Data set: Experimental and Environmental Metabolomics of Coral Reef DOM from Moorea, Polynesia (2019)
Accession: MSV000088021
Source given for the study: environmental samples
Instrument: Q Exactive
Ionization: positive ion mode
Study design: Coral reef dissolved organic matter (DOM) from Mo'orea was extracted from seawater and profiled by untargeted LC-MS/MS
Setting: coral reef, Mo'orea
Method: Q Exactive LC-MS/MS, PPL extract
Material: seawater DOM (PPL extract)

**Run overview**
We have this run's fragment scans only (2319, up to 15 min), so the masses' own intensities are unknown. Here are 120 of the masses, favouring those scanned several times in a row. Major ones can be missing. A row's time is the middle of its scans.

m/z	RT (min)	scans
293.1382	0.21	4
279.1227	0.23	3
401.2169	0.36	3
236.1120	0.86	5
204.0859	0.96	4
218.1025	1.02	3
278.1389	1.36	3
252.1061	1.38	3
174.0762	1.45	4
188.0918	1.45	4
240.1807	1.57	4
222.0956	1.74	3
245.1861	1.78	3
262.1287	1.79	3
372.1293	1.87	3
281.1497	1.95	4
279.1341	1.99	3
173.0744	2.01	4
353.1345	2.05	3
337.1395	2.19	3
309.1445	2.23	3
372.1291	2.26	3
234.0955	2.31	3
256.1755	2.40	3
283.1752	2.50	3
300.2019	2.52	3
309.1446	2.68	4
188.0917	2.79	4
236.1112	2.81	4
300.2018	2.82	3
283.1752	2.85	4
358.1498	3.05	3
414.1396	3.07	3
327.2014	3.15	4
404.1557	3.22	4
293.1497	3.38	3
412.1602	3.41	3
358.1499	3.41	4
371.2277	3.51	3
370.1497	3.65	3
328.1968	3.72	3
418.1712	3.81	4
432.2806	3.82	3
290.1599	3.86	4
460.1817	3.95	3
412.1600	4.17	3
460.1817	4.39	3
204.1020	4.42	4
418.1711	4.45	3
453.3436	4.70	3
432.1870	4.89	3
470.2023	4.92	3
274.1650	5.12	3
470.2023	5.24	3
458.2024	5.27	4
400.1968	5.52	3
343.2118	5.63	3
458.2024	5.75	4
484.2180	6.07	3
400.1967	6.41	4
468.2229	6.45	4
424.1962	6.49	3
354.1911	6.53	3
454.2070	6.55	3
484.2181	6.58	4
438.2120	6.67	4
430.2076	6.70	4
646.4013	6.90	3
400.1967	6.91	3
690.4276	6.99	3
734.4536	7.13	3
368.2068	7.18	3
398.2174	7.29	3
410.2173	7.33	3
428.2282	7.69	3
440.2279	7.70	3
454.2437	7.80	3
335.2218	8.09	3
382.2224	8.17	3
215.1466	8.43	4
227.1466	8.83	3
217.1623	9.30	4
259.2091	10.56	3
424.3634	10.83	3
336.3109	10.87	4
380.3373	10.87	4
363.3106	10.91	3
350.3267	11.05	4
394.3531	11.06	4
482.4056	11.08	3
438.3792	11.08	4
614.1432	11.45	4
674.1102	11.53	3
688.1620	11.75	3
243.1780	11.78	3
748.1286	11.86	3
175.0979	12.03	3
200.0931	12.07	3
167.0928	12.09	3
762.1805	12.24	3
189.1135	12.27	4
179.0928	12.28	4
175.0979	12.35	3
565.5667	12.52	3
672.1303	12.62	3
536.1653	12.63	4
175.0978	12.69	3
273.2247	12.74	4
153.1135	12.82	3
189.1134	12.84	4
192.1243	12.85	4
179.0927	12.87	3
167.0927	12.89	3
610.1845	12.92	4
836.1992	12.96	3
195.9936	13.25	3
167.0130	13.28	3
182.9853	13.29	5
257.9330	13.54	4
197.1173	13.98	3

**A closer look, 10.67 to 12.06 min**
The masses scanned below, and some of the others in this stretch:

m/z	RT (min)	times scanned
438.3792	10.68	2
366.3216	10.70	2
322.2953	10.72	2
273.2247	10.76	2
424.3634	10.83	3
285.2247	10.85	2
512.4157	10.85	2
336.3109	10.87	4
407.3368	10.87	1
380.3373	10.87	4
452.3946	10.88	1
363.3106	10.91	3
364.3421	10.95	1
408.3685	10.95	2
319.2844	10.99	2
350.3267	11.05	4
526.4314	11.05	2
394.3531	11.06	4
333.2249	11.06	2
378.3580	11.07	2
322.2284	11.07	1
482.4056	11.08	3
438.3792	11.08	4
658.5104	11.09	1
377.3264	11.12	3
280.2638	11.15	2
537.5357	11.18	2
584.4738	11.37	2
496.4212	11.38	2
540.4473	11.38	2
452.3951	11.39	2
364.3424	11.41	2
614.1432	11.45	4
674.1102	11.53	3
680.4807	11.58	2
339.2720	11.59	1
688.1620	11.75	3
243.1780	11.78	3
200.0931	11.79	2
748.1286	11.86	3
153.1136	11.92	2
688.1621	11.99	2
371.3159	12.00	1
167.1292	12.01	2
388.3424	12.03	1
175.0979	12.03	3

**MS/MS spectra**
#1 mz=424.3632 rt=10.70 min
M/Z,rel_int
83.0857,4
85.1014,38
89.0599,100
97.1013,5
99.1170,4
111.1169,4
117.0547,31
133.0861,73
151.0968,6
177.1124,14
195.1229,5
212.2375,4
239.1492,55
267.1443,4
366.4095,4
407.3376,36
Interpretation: [M+NH4]+ of C22H46O6; probably Laureth-5, CCCCCCCCCCCCOCCOCCOCCOCCOCCO or a near isomer.
Peak assignments: m/z 83.0857 C6H11+; m/z 85.1014 C6H13+; m/z 97.1013 C7H13+; m/z 117.0547 C5H9O3+; m/z 151.0968 C6H15O4+; m/z 195.1229 C8H19O5+; m/z 239.1492 C10H23O6+; m/z 407.3376 C22H47O6+

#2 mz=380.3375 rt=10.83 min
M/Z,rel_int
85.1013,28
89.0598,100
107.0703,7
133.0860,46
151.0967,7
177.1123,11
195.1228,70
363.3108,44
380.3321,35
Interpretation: [M+NH4]+ of C20H42O5; probably 3,6,9,12-Tetraoxatetracosan-1-ol, CCCCCCCCCCCCOCCOCCOCCOCCO or a near isomer.
Peak assignments: m/z 85.1013 C6H13+; m/z 107.0703 C4H11O3+; m/z 151.0967 C6H15O4+; m/z 195.1228 C8H19O5+; m/z 363.3108 C20H43O5+

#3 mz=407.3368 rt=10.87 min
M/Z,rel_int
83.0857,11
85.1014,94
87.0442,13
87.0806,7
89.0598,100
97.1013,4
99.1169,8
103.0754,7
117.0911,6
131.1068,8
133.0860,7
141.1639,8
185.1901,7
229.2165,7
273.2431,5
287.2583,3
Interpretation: Comes out with scan 1, and the two masses fit one molecule, C22H46O6, as [M+NH4]+ there and [M+H]+ here. [M+H]+ of C22H46O6; a weak lead is Laureth-5, CCCCCCCCCCCCOCCOCCOCCOCCOCCO or something close to it.
Peak assignments: m/z 83.0857 C6H11+; m/z 85.1014 C6H13+; m/z 87.0442 C4H7O2+; m/z 87.0806 C5H11O+; m/z 99.1169 C7H15+; m/z 103.0754 C5H11O2+; m/z 117.0911 C6H13O2+; m/z 131.1068 C7H15O2+; m/z 141.1639 C10H21+; m/z 185.1901 C12H25O+; m/z 229.2165 C14H29O2+; m/z 273.2431 C16H33O3+

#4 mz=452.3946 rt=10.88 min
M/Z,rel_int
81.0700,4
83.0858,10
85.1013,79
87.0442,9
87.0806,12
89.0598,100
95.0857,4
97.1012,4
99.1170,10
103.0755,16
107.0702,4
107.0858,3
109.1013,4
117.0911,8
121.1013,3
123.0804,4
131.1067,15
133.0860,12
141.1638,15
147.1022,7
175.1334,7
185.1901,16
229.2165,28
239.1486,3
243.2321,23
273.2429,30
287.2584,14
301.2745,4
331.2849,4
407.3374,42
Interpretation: C24H54NO6+; most likely C24H50O6 as [M+NH4]+. No structure assigned.
Peak assignments: m/z 83.0858 C6H11+; m/z 85.1013 C6H13+; m/z 87.0442 C4H7O2+; m/z 87.0806 C5H11O+; m/z 95.0857 C7H11+; m/z 97.1012 C7H13+; m/z 99.1170 C7H15+; m/z 103.0755 C5H11O2+; m/z 107.0702 C4H11O3+; m/z 117.0911 C6H13O2+; m/z 131.1067 C7H15O2+; m/z 141.1638 C10H21+; m/z 147.1022 C7H15O3+; m/z 175.1334 C9H19O3+; m/z 185.1901 C12H25O+; m/z 229.2165 C14H29O2+; m/z 243.2321 C15H31O2+; m/z 407.3374 C22H47O6+

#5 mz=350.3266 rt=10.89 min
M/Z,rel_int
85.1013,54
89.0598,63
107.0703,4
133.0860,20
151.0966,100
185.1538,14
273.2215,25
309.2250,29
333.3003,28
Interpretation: [M+NH4]+ of C19H40O4; a weak lead is 2-[2-(2-tridecoxyethoxy)ethoxy]ethanol, CCCCCCCCCCCCCOCCOCCOCCO or something close to it. Class: Organooxygen compounds.
Peak assignments: m/z 85.1013 C6H13+; m/z 107.0703 C4H11O3+; m/z 151.0966 C6H15O4+; m/z 185.1538 C11H21O2+; m/z 333.3003 C19H41O4+

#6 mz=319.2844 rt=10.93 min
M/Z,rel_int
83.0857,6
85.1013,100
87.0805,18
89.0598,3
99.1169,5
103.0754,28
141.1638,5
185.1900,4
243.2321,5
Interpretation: [M+H]+ of C18H38O4; a weak lead is Triethylene Glycol Monododecyl Ether, CCCCCCCCCCCCOCCOCCOCCO or something close to it.
Peak assignments: m/z 83.0857 C6H11+; m/z 85.1013 C6H13+; m/z 87.0805 C5H11O+; m/z 99.1169 C7H15+; m/z 103.0754 C5H11O2+; m/z 141.1638 C10H21+; m/z 243.2321 C15H31O2+

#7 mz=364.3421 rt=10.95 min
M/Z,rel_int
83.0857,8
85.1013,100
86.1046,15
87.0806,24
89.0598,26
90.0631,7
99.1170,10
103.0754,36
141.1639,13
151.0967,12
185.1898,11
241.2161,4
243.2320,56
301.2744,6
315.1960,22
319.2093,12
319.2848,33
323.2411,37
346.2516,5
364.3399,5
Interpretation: Ion formula probably C20H46NO4+.
Peak assignments: m/z 83.0857 C6H11+; m/z 85.1013 C6H13+; m/z 87.0806 C5H11O+; m/z 99.1170 C7H15+; m/z 103.0754 C5H11O2+; m/z 141.1639 C10H21+; m/z 151.0967 C6H15O4+; m/z 185.1898 C12H25O+; m/z 301.2744 C18H37O3+; m/z 319.2848 C18H39O4+; m/z 364.3399 precursor

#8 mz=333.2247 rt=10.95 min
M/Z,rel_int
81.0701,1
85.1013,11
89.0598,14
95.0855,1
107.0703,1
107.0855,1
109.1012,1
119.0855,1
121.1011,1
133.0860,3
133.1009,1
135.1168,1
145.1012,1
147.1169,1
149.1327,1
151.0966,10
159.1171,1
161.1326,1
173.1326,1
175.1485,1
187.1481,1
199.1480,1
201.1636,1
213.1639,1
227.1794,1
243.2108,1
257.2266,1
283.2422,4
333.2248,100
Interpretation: Fragments with one fitting formula: 173.1326 C13H17+, 161.1326 C12H17+, 159.1171 C12H15+, 151.0966 C6H15O4+, 147.1169 C11H15+, 135.1168 C10H15+, 133.1009 C10H13+, 133.0860 C6H13O3+, 121.1011 C9H13+, 119.0855 C9H11+, 109.1012 C8H13+, 107.0855 C8H11+, 107.0703 C4H11O3+, 95.0855 C7H11+, 89.0598 C4H9O2+, 85.1013 C6H13+, 81.0701 C6H9+. No formula scored well. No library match.

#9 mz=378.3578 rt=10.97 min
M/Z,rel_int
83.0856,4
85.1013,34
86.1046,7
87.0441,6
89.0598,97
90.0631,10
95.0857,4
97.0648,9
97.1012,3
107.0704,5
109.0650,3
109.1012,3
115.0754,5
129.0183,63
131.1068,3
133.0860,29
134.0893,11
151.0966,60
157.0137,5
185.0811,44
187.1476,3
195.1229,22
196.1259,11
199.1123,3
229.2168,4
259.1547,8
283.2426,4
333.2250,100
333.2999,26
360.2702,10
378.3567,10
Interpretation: Ion formula probably C21H48NO4+.

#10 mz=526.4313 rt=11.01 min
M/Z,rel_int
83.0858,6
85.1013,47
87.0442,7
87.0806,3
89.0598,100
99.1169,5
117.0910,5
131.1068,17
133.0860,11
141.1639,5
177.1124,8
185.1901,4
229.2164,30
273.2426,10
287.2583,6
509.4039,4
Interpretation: [M+NH4]+ of C27H56O8; a weak lead is CCCCCCCCCCOCCOCCOCCOCCOCCOCCOCCOC(C)C or something close to it.
Peak assignments: m/z 83.0858 C6H11+; m/z 85.1013 C6H13+; m/z 87.0442 C4H7O2+; m/z 99.1169 C7H15+; m/z 117.0910 C6H13O2+; m/z 131.1068 C7H15O2+; m/z 141.1639 C10H21+; m/z 185.1901 C12H25O+; m/z 229.2164 C14H29O2+; m/z 273.2426 C16H33O3+; m/z 287.2583 C17H35O3+; m/z 509.4039 C27H57O8+
Structure candidates for C27H56O8 [M+NH4]+, most likely first: CCCCCCCCCCOCCOCCOCCOCCOCCOCCOCCOC(C)C (0.13); none of these (0.87)

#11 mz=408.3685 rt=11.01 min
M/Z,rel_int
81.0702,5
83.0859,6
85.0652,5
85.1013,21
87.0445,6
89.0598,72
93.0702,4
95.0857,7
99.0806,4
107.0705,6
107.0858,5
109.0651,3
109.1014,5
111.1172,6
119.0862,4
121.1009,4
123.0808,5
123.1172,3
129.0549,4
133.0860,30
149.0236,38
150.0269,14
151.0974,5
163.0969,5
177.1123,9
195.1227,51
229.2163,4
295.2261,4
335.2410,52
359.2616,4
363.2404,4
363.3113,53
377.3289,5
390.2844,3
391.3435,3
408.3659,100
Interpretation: Precursor loses C2H7N to 363.3113. Fragments with one fitting formula: 163.0969 C7H15O4+, 133.0860 C6H13O3+, 129.0549 C6H9O3+, 123.0808 C8H11O+, 121.1009 C9H13+, 119.0862 C9H11+, 111.1172 C8H15+, 109.1014 C8H13+, 107.0858 C8H11+, 107.0705 C4H11O3+, 99.0806 C6H11O+, 95.0857 C7H11+, 93.0702 C7H9+, 89.0598 C4H9O2+, 87.0445 C4H7O2+, 85.1013 C6H13+, 85.0652 C5H9O+, 83.0859 C6H11+, 81.0702 C6H9+. No formula scored well. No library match.

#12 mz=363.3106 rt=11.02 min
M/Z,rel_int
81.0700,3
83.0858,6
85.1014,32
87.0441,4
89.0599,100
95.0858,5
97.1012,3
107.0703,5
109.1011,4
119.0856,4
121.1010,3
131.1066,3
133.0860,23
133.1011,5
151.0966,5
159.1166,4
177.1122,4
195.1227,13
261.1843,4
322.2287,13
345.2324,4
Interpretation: Comes out with scan 2, and together they fit one molecule, C20H42O5, as [M+NH4]+ there and [M+H]+ here. [M+H]+ of C20H42O5; a weak lead is 3,6,9,12-Tetraoxatetracosan-1-ol, CCCCCCCCCCCCOCCOCCOCCOCCO or something close to it.
Peak assignments: m/z 83.0858 C6H11+; m/z 85.1014 C6H13+; m/z 95.0858 C7H11+; m/z 107.0703 C4H11O3+; m/z 109.1011 C8H13+; m/z 133.1011 C10H13+; m/z 151.0966 C6H15O4+; m/z 195.1227 C8H19O5+
Structure candidates for C20H42O5 [M+H]+, most likely first: 3,6,9,12-Tetraoxatetracosan-1-ol, CCCCCCCCCCCCOCCOCCOCCOCCO (0.30); 2-[2-[2-[2-(3-methylundecoxy)ethoxy]ethoxy]ethoxy]ethanol, CCCCCCCCC(C)CCOCCOCCOCCOCCO (0.03); none of these (0.67)

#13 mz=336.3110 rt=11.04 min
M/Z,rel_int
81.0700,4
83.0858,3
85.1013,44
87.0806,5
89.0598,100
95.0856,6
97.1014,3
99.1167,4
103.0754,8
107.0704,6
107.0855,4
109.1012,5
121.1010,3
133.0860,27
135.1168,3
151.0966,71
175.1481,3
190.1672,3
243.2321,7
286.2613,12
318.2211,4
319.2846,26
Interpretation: [M+NH4]+ of C18H38O4; a weak lead is Triethylene Glycol Monododecyl Ether, CCCCCCCCCCCCOCCOCCOCCO or something close to it.
Peak assignments: m/z 81.0700 C6H9+; m/z 85.1013 C6H13+; m/z 87.0806 C5H11O+; m/z 95.0856 C7H11+; m/z 103.0754 C5H11O2+; m/z 107.0704 C4H11O3+; m/z 109.1012 C8H13+; m/z 151.0966 C6H15O4+; m/z 243.2321 C15H31O2+; m/z 319.2846 C18H39O4+

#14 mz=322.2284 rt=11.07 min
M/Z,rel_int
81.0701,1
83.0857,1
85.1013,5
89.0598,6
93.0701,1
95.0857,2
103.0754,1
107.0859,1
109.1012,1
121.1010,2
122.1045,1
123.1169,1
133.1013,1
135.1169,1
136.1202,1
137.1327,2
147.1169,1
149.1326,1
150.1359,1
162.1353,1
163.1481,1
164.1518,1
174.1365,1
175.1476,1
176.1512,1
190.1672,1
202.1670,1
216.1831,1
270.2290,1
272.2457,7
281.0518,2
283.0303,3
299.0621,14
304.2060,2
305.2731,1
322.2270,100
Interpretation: Fragments with one fitting formula: 163.1481 C12H19+, 149.1326 C11H17+, 147.1169 C11H15+, 137.1327 C10H17+, 135.1169 C10H15+, 133.1013 C10H13+, 123.1169 C9H15+, 121.1010 C9H13+, 109.1012 C8H13+, 107.0859 C8H11+, 103.0754 C5H11O2+, 95.0857 C7H11+, 93.0701 C7H9+, 89.0598 C4H9O2+, 85.1013 C6H13+, 83.0857 C6H11+, 81.0701 C6H9+. No formula scored well. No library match.

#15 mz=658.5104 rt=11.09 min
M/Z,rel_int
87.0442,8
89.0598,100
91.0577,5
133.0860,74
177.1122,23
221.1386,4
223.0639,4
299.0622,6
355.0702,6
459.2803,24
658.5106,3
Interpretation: C33H72NO11+; most likely C33H68O11 as [M+NH4]+. No structure assigned.
Peak assignments: m/z 87.0442 C4H7O2+; m/z 89.0598 C4H9O2+; m/z 133.0860 C6H13O3+; m/z 177.1122 C8H17O4+; m/z 459.2803 C20H43O11+; m/z 658.5106 precursor
Structure candidates for C33H68O11 [M+NH4]+, most likely first: C13-Alcohol-10-ethoxylate, CCCCCCCCCCCCCOCCOCCOCCOCCOCCOCCOCCOCCOCCOCCO (0.23); CCCCCCCCCCCC(C)OCCOCCOCCOCCOCCOCCOCCOCCOCCOCCO (0.20); CC(C)CCCCCCCCCCOCCOCCOCCOCCOCCOCCOCCOCCOCCOCCO (0.05); none of these (0.52)

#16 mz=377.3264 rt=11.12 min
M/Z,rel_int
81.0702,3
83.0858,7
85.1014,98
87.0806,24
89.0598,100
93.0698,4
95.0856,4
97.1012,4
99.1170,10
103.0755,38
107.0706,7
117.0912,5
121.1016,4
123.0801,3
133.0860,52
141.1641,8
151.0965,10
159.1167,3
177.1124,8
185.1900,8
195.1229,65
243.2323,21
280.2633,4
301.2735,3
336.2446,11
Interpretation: [M+H]+ of C21H44O5; a weak lead is 2-[2-[2-(2-tridecoxyethoxy)ethoxy]ethoxy]ethanol, CCCCCCCCCCCCCOCCOCCOCCOCCO or something close to it.
Peak assignments: m/z 83.0858 C6H11+; m/z 85.1014 C6H13+; m/z 87.0806 C5H11O+; m/z 95.0856 C7H11+; m/z 99.1170 C7H15+; m/z 103.0755 C5H11O2+; m/z 107.0706 C4H11O3+; m/z 117.0912 C6H13O2+; m/z 141.1641 C10H21+; m/z 151.0965 C6H15O4+; m/z 185.1900 C12H25O+; m/z 195.1229 C8H19O5+; m/z 243.2323 C15H31O2+

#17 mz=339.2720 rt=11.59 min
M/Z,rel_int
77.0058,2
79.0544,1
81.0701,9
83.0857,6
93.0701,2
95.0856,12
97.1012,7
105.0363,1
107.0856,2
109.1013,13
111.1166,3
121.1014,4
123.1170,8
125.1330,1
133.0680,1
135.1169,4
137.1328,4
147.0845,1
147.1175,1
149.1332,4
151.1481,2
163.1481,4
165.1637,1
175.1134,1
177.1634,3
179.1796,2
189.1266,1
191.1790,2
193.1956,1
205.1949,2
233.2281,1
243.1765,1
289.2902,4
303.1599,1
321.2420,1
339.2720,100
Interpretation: Precursor ion composition C21H39OS+; no structure assigned.
Peak assignments: m/z 77.0058 C2H5OS+; m/z 79.0544 C6H7+; m/z 81.0701 C6H9+; m/z 83.0857 C6H11+; m/z 93.0701 C7H9+; m/z 95.0856 C7H11+; m/z 97.1012 C7H13+; m/z 105.0363 C4H9OS+; m/z 107.0856 C8H11+; m/z 109.1013 C8H13+; m/z 111.1166 C8H15+; m/z 121.1014 C9H13+; m/z 123.1170 C9H15+; m/z 125.1330 C9H17+; m/z 133.0680 C6H13OS+; m/z 135.1169 C10H15+; m/z 137.1328 C10H17+; m/z 147.0845 C7H15OS+; m/z 147.1175 C11H15+; m/z 149.1332 C11H17+; m/z 151.1481 C11H19+; m/z 163.1481 C12H19+; m/z 165.1637 C12H21+; m/z 177.1634 C13H21+; m/z 179.1796 C13H23+; m/z 191.1790 C14H23+; m/z 193.1956 C14H25+; m/z 205.1949 C15H25+; m/z 289.2902 C21H37+; m/z 339.2720 precursor

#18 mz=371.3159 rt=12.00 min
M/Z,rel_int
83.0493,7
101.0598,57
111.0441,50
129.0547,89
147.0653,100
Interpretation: Putatively Di(2-ethylhexyl) adipate (C22H42O4, [M+H]+): CCCCC(CC)COC(=O)CCCCC(=O)OCC(CC)CCCC.
Peak assignments: m/z 101.0598 C5H9O2+; m/z 111.0441 C6H7O2+; m/z 129.0547 C6H9O3+; m/z 147.0653 C6H11O4+

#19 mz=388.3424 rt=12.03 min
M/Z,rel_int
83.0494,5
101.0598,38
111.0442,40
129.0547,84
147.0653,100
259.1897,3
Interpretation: Appears at about the same time as scan 18, and together they fit one molecule, C22H42O4, as [M+H]+ there and [M+NH4]+ here. So this ion is probably C22H46NO4+.
Peak assignments: m/z 83.0494 C5H7O+; m/z 101.0598 C5H9O2+; m/z 111.0442 C6H7O2+; m/z 129.0547 C6H9O3+; m/z 147.0653 C6H11O4+

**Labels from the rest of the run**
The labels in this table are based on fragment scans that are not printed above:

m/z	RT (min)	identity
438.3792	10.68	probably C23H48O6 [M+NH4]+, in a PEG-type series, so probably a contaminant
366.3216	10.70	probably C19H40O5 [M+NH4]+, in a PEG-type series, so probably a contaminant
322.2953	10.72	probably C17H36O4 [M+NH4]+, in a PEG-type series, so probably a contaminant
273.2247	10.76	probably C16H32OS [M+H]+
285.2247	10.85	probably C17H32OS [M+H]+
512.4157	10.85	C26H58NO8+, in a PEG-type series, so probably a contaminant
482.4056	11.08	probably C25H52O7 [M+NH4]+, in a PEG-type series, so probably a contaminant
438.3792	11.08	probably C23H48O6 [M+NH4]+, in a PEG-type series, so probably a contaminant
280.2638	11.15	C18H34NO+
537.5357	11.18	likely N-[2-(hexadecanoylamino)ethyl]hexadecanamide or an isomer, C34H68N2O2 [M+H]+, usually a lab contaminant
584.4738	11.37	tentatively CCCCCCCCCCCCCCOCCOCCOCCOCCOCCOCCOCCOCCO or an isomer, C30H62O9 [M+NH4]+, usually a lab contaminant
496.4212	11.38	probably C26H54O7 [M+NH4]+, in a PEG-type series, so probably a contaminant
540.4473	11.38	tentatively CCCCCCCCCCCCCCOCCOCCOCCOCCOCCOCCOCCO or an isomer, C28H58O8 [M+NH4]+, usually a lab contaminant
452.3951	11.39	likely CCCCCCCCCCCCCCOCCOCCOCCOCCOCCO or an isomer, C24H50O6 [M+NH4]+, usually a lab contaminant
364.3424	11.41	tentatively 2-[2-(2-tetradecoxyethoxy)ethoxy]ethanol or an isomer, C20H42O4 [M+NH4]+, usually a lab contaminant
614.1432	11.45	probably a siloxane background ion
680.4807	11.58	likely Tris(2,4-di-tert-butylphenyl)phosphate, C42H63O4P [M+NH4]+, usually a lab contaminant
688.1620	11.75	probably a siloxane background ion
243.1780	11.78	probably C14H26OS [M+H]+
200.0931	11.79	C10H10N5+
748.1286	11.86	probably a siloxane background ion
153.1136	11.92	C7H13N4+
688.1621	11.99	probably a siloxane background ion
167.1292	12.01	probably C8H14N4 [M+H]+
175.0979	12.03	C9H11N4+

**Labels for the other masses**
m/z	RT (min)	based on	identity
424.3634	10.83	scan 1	likely Laureth-5 or an isomer, C22H46O6 [M+NH4]+, usually a lab contaminant
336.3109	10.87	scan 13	tentatively Triethylene Glycol Monododecyl Ether or an isomer, C18H38O4 [M+NH4]+, usually a lab contaminant
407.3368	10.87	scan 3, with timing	probably [M+H]+ of the molecule that gives 424.3634 (likely Laureth-5 or an isomer), usually a lab contaminant
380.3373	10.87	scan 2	likely 3,6,9,12-Tetraoxatetracosan-1-ol or an isomer, C20H42O5 [M+NH4]+, usually a lab contaminant
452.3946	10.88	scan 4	probably C24H50O6 [M+NH4]+, in a PEG-type series, so probably a contaminant
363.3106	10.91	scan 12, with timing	probably [M+H]+ of the molecule that gives 380.3373 (likely 3,6,9,12-Tetraoxatetracosan-1-ol or an isomer), usually a lab contaminant
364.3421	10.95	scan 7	tentatively C20H46NO4+, in a PEG-type series, so probably a contaminant
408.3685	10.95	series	probably an ethoxylated polymer, one of a series 44.026 Da apart in neutral mass
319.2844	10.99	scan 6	tentatively Triethylene Glycol Monododecyl Ether or an isomer, C18H38O4 [M+H]+, usually a lab contaminant
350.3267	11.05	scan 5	tentatively 2-[2-(2-tridecoxyethoxy)ethoxy]ethanol or an isomer, C19H40O4 [M+NH4]+, usually a lab contaminant
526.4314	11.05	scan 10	tentatively CCCCCCCCCCOCCOCCOCCOCCOCCOCCOCCOC(C)C or an isomer, C27H56O8 [M+NH4]+, usually a lab contaminant
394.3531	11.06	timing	probably [M+NH4]+ of the molecule that gives 377.3264 (C21H44O5), usually a lab contaminant
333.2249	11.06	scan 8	not assigned
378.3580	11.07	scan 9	tentatively C21H48NO4+
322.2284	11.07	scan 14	not assigned
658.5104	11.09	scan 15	probably C33H68O11 [M+NH4]+
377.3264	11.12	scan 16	tentatively 2-[2-[2-(2-tridecoxyethoxy)ethoxy]ethoxy]ethanol or an isomer, C21H44O5 [M+H]+, usually a lab contaminant
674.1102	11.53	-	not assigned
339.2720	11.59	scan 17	C21H39OS+
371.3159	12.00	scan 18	putatively Di(2-ethylhexyl) adipate, C22H42O4 [M+H]+, usually a lab contaminant
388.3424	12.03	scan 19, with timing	probably [M+NH4]+ of the molecule that gives 371.3159 (putatively Di(2-ethylhexyl) adipate), usually a lab contaminant

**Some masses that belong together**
- At 10.83 min, 2 masses probably come from one molecule, likely Laureth-5 or an isomer (C22H46O6), usually a lab contaminant: 424.3634 [M+NH4]+ and 407.3368 [M+H]+.
- At 10.87 min, 2 masses probably come from one molecule, likely 3,6,9,12-Tetraoxatetracosan-1-ol or an isomer (C20H42O5), usually a lab contaminant: 380.3373 [M+NH4]+ and 363.3106 [M+H]+.
- At 11.12 min, 2 masses probably come from one molecule, tentatively 2-[2-[2-(2-tridecoxyethoxy)ethoxy]ethoxy]ethanol or an isomer (C21H44O5), usually a lab contaminant: 377.3264 [M+H]+ and 394.3531 [M+NH4]+.
- At 12.00 min, 2 masses probably come from one molecule, putatively Di(2-ethylhexyl) adipate (C22H42O4), usually a lab contaminant: 371.3159 [M+H]+ and 388.3424 [M+NH4]+.